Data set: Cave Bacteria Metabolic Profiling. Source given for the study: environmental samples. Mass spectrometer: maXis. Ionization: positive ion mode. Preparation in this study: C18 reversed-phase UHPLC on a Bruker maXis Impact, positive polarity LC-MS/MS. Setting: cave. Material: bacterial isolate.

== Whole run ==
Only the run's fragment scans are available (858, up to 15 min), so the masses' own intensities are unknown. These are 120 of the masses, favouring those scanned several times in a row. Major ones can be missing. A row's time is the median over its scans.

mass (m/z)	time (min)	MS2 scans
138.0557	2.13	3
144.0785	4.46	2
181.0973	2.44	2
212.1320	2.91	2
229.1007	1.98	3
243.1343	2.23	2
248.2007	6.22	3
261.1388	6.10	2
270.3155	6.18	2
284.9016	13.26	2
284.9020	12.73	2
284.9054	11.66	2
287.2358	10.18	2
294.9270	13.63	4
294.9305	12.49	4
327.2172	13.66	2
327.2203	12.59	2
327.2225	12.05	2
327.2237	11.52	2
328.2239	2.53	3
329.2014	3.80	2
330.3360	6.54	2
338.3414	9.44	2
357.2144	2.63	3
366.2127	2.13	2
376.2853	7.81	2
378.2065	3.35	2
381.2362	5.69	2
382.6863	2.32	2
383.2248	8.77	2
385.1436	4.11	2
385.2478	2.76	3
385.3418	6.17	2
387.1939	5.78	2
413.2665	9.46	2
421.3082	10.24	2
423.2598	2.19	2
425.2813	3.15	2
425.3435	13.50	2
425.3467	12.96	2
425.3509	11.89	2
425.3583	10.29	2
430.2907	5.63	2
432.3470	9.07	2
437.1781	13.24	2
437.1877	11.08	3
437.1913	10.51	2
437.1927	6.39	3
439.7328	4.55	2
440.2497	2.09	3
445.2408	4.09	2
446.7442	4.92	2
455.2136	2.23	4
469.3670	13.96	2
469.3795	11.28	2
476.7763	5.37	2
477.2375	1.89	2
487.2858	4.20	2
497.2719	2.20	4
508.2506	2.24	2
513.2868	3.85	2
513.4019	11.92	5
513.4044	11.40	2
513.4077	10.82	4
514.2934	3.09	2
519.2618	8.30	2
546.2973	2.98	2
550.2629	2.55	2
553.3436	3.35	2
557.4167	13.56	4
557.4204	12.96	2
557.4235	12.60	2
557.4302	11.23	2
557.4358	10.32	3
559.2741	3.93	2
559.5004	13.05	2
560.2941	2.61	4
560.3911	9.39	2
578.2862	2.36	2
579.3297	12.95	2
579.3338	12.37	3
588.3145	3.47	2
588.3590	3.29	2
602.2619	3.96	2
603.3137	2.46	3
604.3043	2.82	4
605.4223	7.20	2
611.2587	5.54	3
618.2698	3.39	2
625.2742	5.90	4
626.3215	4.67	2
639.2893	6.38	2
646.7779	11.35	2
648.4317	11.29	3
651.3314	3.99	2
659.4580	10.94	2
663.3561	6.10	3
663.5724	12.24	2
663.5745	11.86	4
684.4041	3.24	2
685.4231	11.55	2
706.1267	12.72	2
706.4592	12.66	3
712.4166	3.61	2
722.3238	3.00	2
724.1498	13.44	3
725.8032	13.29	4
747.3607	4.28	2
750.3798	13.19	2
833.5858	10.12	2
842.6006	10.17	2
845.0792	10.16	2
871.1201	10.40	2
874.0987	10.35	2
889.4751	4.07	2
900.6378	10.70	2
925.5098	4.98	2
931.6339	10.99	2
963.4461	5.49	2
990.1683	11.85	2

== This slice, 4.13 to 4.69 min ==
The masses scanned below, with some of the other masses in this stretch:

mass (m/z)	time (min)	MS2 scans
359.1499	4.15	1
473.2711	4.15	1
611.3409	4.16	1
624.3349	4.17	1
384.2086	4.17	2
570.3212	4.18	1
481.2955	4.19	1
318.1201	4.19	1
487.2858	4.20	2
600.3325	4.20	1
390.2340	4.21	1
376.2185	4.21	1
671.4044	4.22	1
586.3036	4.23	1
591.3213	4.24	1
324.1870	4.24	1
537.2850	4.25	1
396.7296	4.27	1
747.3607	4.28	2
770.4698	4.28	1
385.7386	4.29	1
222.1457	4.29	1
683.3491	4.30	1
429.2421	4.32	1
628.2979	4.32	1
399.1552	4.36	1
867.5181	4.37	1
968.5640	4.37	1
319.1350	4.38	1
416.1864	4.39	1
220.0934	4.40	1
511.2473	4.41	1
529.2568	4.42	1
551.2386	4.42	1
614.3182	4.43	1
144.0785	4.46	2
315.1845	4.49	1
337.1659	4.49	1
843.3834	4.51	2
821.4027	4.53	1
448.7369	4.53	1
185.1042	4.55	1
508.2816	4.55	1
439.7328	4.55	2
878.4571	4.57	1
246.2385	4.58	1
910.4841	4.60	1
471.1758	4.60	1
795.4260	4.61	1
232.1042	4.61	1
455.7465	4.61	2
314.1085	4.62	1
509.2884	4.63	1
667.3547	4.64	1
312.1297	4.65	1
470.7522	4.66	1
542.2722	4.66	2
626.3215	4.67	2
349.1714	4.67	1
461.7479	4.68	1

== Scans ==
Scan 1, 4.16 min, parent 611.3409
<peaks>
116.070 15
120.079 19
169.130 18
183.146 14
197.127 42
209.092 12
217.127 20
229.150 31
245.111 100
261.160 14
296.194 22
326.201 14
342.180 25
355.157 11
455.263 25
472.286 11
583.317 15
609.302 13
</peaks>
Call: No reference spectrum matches. No formula scored well. Fragments with one fitting formula: 116.070 C5H10NO2+.

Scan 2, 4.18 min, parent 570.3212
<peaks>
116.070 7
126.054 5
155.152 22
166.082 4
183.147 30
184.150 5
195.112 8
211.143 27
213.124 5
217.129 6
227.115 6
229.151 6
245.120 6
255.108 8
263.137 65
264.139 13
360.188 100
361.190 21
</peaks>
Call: C30H44N5O6+; most likely C30H43N5O6 as [M+H]+. No structure assigned. Estimated probability 0.95. Class: Polypeptides.
Peaks: 255.108 C10H15N4O4+; 227.115 C9H15N4O3+; 217.129 C8H17N4O3+; 213.124 C10H17N2O3+; 195.112 C10H15N2O2+; 166.082 C4H12N3O4+; 126.054 C6H8NO2+; 116.070 C5H10NO2+
Ranked candidates for C30H43N5O6 [M+H]+: CC(C)CC(N)C(=O)N1CCCC1C(=O)N1CCCC1C(=O)N1CCCC1C(=O)NC(Cc1ccccc1)C(=O)O: 0.24; CCC(C)C(NC(=O)C1CCCN1)C(=O)N1CCCC1C(=O)N1CCCC1C(=O)NC(Cc1ccccc1)C(=O)O (in silico): 0.05; CCC(C)C(N)C(=O)N1CCCC1C(=O)N1CCCC1C(=O)N1CCCC1C(=O)NC(Cc1ccccc1)C(=O)O (in silico): 0.03; not listed: 0.68

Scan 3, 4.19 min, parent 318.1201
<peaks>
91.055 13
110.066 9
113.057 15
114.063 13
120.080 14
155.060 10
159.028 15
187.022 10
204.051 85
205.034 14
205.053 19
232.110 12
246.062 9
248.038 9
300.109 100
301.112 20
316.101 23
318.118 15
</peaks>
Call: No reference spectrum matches. No formula scored well. Mass differences fit H2O to 300.109.

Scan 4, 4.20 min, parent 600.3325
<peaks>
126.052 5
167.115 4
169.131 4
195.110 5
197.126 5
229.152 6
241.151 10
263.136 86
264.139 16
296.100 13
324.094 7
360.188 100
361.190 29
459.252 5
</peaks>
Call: C31H46N5O7+; most likely C31H45N5O7 as [M+H]+. No structure assigned. This scan alone may not settle the call. Estimated probability 0.72.
Peaks: 324.094 C12H14N5O6+; 241.151 C7H21N4O5+; 167.115 C4H15N4O3+

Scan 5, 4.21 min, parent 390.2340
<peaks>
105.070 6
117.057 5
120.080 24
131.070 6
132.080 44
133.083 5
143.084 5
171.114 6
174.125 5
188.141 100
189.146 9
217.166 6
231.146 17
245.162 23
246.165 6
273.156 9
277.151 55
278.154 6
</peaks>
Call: Best ion formula, uncertain: C21H32N3O4+. Estimated probability 0.78.
Peaks: 174.125 C7H16N3O2+; 171.114 C8H15N2O2+; 143.084 C11H11+; 132.080 C9H10N+; 131.070 C6H11O3+; 120.080 C8H10N+; 105.070 C8H9+

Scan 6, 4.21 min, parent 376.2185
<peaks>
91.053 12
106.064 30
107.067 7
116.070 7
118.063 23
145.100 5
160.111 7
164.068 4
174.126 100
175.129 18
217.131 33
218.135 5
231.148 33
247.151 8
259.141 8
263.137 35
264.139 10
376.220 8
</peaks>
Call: Best ion formula, uncertain: C20H30N3O4+. This scan alone may not settle the call. Estimated probability 0.79.
Peaks: 376.220 precursor; 263.137 C14H19N2O3+; 231.148 C14H19N2O+; 174.126 C12H16N+; 164.068 C4H10N3O4+; 160.111 C11H14N+; 145.100 C11H13+; 116.070 C5H10NO2+; 106.064 C7H8N+; 91.053 C7H7+

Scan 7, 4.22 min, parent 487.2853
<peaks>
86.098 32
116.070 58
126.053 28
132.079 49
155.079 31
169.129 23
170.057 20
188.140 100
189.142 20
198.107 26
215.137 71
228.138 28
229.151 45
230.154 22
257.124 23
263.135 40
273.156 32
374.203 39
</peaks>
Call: C26H39N4O5+; most likely C26H38N4O5 as [M+H]+. No structure assigned. This scan alone may not settle the call. Estimated probability 0.73.
Peaks: 273.156 C11H21N4O4+; 263.135 C9H19N4O5+; 257.124 C10H17N4O4+; 228.138 C15H18NO+; 215.137 C10H19N2O3+; 198.107 C5H16N3O5+; 188.140 C8H18N3O2+; 170.057 C6H8N3O3+; 132.079 C9H10N+; 116.070 C5H10NO2+; 86.098 C5H12N+

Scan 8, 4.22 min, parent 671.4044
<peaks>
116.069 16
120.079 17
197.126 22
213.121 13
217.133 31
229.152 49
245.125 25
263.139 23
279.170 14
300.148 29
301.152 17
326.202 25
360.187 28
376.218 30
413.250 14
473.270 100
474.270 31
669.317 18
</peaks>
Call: C35H55N6O7+; most likely C35H54N6O7 as [M+H]+. No structure assigned. This scan alone may not settle the call. Estimated probability 0.75.
Peaks: 474.270 C24H36N5O5+; 360.187 C14H26N5O6+; 326.202 C11H28N5O6+; 263.139 C14H19N2O3+; 245.125 C9H17N4O4+; 217.133 C13H17N2O+; 213.121 C5H17N4O5+
Ranked candidates for C35H54N6O7 [M+H]+: CC(C)CC(NC(=O)C(Cc1ccccc1)NC(=O)C1CCCN1C(=O)C1CCCN1C(=O)C(NC(=O)C(N)C(C)C)C(C)C)C(=O)O: 0.09; CC(C)CC(NC(=O)C1CCCN1C(=O)C(Cc1ccccc1)NC(=O)C1CCCN1C(=O)C(NC(=O)C(N)C(C)C)C(C)C)C(=O)O (in silico): 0.03; not listed: 0.88

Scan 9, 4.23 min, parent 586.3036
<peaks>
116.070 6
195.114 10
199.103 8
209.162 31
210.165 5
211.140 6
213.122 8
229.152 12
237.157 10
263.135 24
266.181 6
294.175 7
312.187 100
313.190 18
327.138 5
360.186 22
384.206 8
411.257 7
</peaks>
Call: C26H44N5O10+; most likely C26H43N5O10 as [M+H]+. No structure assigned. Estimated probability 0.76.
Peaks: 327.138 C11H23N2O9+; 312.187 C10H26N5O6+; 266.181 C9H24N5O4+; 263.135 C9H19N4O5+; 237.157 C8H21N4O4+; 229.152 C11H21N2O3+; 211.140 C6H19N4O4+; 209.162 C7H21N4O3+; 199.103 C4H15N4O5+; 195.114 C10H15N2O2+; 116.070 C5H10NO2+

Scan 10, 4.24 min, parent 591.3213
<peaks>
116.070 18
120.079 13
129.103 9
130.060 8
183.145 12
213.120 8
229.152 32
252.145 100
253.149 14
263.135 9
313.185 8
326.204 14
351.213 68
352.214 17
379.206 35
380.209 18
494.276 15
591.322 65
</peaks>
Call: Best ion formula, uncertain: C31H44N4NaO6+. Another ion of the same compound would help confirm this. Estimated probability 0.66.
Peaks: 326.204 C14H29N3NaO4+; 183.145 C8H20N2NaO+; 129.103 C6H13N2O+; 116.070 C5H10NO2+

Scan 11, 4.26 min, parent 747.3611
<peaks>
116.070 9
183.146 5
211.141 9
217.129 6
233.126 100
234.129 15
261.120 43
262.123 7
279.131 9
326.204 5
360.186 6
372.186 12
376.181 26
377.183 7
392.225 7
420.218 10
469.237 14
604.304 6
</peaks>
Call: C39H51N6O9+; most likely C39H50N6O9 as [M+H]+. No structure assigned. Estimated probability 0.91. Class: Polypeptides.
Peaks: 279.131 C9H19N4O6+; 261.120 C9H17N4O5+; 233.126 C8H17N4O4+; 217.129 C8H17N4O3+; 211.141 C6H19N4O4+; 116.070 C5H10NO2+

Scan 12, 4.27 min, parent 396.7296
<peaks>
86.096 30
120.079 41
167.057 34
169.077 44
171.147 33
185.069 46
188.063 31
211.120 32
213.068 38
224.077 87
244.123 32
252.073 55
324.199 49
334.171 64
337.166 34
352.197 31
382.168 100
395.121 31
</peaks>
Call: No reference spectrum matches. No formula scored well. Fragments with one fitting formula: 86.096 C5H12N+.

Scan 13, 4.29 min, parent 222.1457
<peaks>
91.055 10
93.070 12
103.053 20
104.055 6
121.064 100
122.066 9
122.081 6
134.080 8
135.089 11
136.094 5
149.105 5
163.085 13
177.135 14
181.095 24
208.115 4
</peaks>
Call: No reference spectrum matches. No formula scored well. Fragments with one fitting formula: 134.080 C5H12NO3+, 122.081 C4H12NO3+.

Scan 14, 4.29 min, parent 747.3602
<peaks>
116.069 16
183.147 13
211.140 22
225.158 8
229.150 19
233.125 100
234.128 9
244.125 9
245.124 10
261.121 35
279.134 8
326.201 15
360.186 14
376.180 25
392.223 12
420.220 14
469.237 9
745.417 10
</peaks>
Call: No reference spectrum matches. No formula scored well. Fragments with one fitting formula: 116.069 C5H10NO2+.

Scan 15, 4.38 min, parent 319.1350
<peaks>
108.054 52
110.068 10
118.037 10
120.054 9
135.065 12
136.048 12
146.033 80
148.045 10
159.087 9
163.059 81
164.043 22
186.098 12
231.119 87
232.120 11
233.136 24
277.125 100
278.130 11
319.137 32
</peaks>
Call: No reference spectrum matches. No formula scored well. Mass differences fit C2H2O to 277.125, C3H2O3 to 233.136.

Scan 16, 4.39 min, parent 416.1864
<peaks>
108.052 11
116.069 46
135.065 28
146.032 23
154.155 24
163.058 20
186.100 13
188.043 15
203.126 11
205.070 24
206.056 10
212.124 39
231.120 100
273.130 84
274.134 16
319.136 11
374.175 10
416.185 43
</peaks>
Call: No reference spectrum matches. No formula scored well. Mass differences fit C2H2O to 374.175. Fragments with one fitting formula: 116.069 C5H10NO2+.

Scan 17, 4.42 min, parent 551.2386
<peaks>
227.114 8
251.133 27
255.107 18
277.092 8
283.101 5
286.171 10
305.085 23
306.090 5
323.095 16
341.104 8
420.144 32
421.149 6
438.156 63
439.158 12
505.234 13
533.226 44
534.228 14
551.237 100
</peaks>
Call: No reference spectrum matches. Ranked ion formulas (unconfirmed): C23H40N2O11P+ 0.19. Mass differences fit H2O to 533.226, CH2O2 to 505.234.

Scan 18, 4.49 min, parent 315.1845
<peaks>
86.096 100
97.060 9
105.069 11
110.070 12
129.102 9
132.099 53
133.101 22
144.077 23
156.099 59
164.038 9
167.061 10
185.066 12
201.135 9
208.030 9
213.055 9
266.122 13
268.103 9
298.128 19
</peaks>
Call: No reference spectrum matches. No formula scored well. Fragments with one fitting formula: 86.096 C5H12N+.

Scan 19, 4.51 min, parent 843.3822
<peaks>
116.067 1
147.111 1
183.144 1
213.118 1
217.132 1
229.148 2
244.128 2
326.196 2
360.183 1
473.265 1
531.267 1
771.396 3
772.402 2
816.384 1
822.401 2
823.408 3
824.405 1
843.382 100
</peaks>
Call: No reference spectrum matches. No formula scored well.

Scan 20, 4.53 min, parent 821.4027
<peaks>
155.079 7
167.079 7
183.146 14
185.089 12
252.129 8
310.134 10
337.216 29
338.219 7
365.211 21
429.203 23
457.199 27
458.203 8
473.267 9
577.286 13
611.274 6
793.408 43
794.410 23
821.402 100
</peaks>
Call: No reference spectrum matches. No formula scored well. Mass differences fit CO to 793.408.

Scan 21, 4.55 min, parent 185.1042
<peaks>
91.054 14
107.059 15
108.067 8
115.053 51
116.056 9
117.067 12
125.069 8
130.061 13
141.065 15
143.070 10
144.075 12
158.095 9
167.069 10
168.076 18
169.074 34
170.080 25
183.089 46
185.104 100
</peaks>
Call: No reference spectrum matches. No formula scored well. Mass differences fit NH3 to 168.076, HCN to 158.095, C6H6 to 107.059.

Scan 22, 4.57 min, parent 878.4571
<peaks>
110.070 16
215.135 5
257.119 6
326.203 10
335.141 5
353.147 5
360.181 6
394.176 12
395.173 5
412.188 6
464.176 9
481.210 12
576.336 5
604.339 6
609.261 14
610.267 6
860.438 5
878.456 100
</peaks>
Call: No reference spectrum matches. No formula scored well.

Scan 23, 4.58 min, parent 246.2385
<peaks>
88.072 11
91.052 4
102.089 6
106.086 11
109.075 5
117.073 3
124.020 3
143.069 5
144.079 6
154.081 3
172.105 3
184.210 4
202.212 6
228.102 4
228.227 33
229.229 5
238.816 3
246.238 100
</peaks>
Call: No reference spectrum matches. No formula scored well. Mass differences fit H2O to 228.227.

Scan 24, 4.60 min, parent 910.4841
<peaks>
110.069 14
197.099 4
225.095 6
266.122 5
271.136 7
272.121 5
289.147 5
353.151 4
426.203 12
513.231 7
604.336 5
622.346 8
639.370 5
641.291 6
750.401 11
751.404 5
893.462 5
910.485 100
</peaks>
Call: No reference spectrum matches. No formula scored well. Mass differences fit NH3 to 893.462.

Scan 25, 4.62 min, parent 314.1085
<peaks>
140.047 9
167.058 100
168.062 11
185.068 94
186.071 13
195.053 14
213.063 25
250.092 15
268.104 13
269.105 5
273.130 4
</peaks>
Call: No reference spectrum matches. No formula scored well. Mass differences fit CH2O2 to 268.104, CH2O2 + H2O to 250.092, C5H7NO3 to 185.068.

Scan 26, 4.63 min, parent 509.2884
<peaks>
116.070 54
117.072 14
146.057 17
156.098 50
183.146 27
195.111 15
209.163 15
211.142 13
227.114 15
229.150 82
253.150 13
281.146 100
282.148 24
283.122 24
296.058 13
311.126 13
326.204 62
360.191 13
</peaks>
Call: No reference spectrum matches. No formula scored well. Fragments with one fitting formula: 116.070 C5H10NO2+.

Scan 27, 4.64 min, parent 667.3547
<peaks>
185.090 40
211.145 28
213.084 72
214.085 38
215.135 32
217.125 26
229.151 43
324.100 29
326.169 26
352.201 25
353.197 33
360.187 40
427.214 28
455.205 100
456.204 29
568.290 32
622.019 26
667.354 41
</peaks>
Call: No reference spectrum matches. No formula scored well.

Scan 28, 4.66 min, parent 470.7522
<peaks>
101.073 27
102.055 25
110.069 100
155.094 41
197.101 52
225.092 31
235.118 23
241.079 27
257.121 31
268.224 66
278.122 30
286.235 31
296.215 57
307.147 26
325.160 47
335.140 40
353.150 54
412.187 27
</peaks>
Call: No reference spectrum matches. No formula scored well. Fragments with one fitting formula: 102.055 C4H8NO2+, 101.073 C4H9N2O+.

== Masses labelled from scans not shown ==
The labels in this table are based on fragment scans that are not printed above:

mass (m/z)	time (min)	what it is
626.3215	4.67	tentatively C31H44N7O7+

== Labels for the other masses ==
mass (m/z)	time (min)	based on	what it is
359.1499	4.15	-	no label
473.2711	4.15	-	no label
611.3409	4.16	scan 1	no label
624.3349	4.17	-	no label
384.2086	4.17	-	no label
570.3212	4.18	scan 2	probably C30H43N5O6 [M+H]+
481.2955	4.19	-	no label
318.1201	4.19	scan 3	no label
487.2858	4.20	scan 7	probably C26H38N4O5 [M+H]+
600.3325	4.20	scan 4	probably C31H45N5O7 [M+H]+
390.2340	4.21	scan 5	tentatively C21H32N3O4+
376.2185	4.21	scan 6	tentatively C20H30N3O4+
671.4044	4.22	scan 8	probably C35H54N6O7 [M+H]+
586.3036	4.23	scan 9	probably C26H43N5O10 [M+H]+
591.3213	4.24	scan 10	tentatively C31H44N4NaO6+
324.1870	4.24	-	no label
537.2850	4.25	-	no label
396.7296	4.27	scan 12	no label
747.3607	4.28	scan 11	probably C39H50N6O9 [M+H]+
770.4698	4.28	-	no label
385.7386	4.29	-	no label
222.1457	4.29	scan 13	no label
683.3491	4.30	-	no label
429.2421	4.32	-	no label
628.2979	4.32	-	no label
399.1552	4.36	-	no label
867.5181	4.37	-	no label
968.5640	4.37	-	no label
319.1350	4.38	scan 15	no label
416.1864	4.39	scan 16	no label
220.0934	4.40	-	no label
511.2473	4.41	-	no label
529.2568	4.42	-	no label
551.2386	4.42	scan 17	no label
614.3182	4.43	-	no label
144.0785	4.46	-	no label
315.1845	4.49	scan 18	no label
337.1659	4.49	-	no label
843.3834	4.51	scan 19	no label
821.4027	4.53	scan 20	no label
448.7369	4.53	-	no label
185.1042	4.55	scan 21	no label
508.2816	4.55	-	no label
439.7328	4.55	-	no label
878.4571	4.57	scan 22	no label
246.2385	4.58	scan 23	no label
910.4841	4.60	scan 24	no label
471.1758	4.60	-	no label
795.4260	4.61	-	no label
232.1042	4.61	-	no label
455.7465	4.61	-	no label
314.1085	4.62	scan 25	no label
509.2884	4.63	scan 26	no label
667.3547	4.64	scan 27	no label
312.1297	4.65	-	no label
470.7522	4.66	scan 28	no label
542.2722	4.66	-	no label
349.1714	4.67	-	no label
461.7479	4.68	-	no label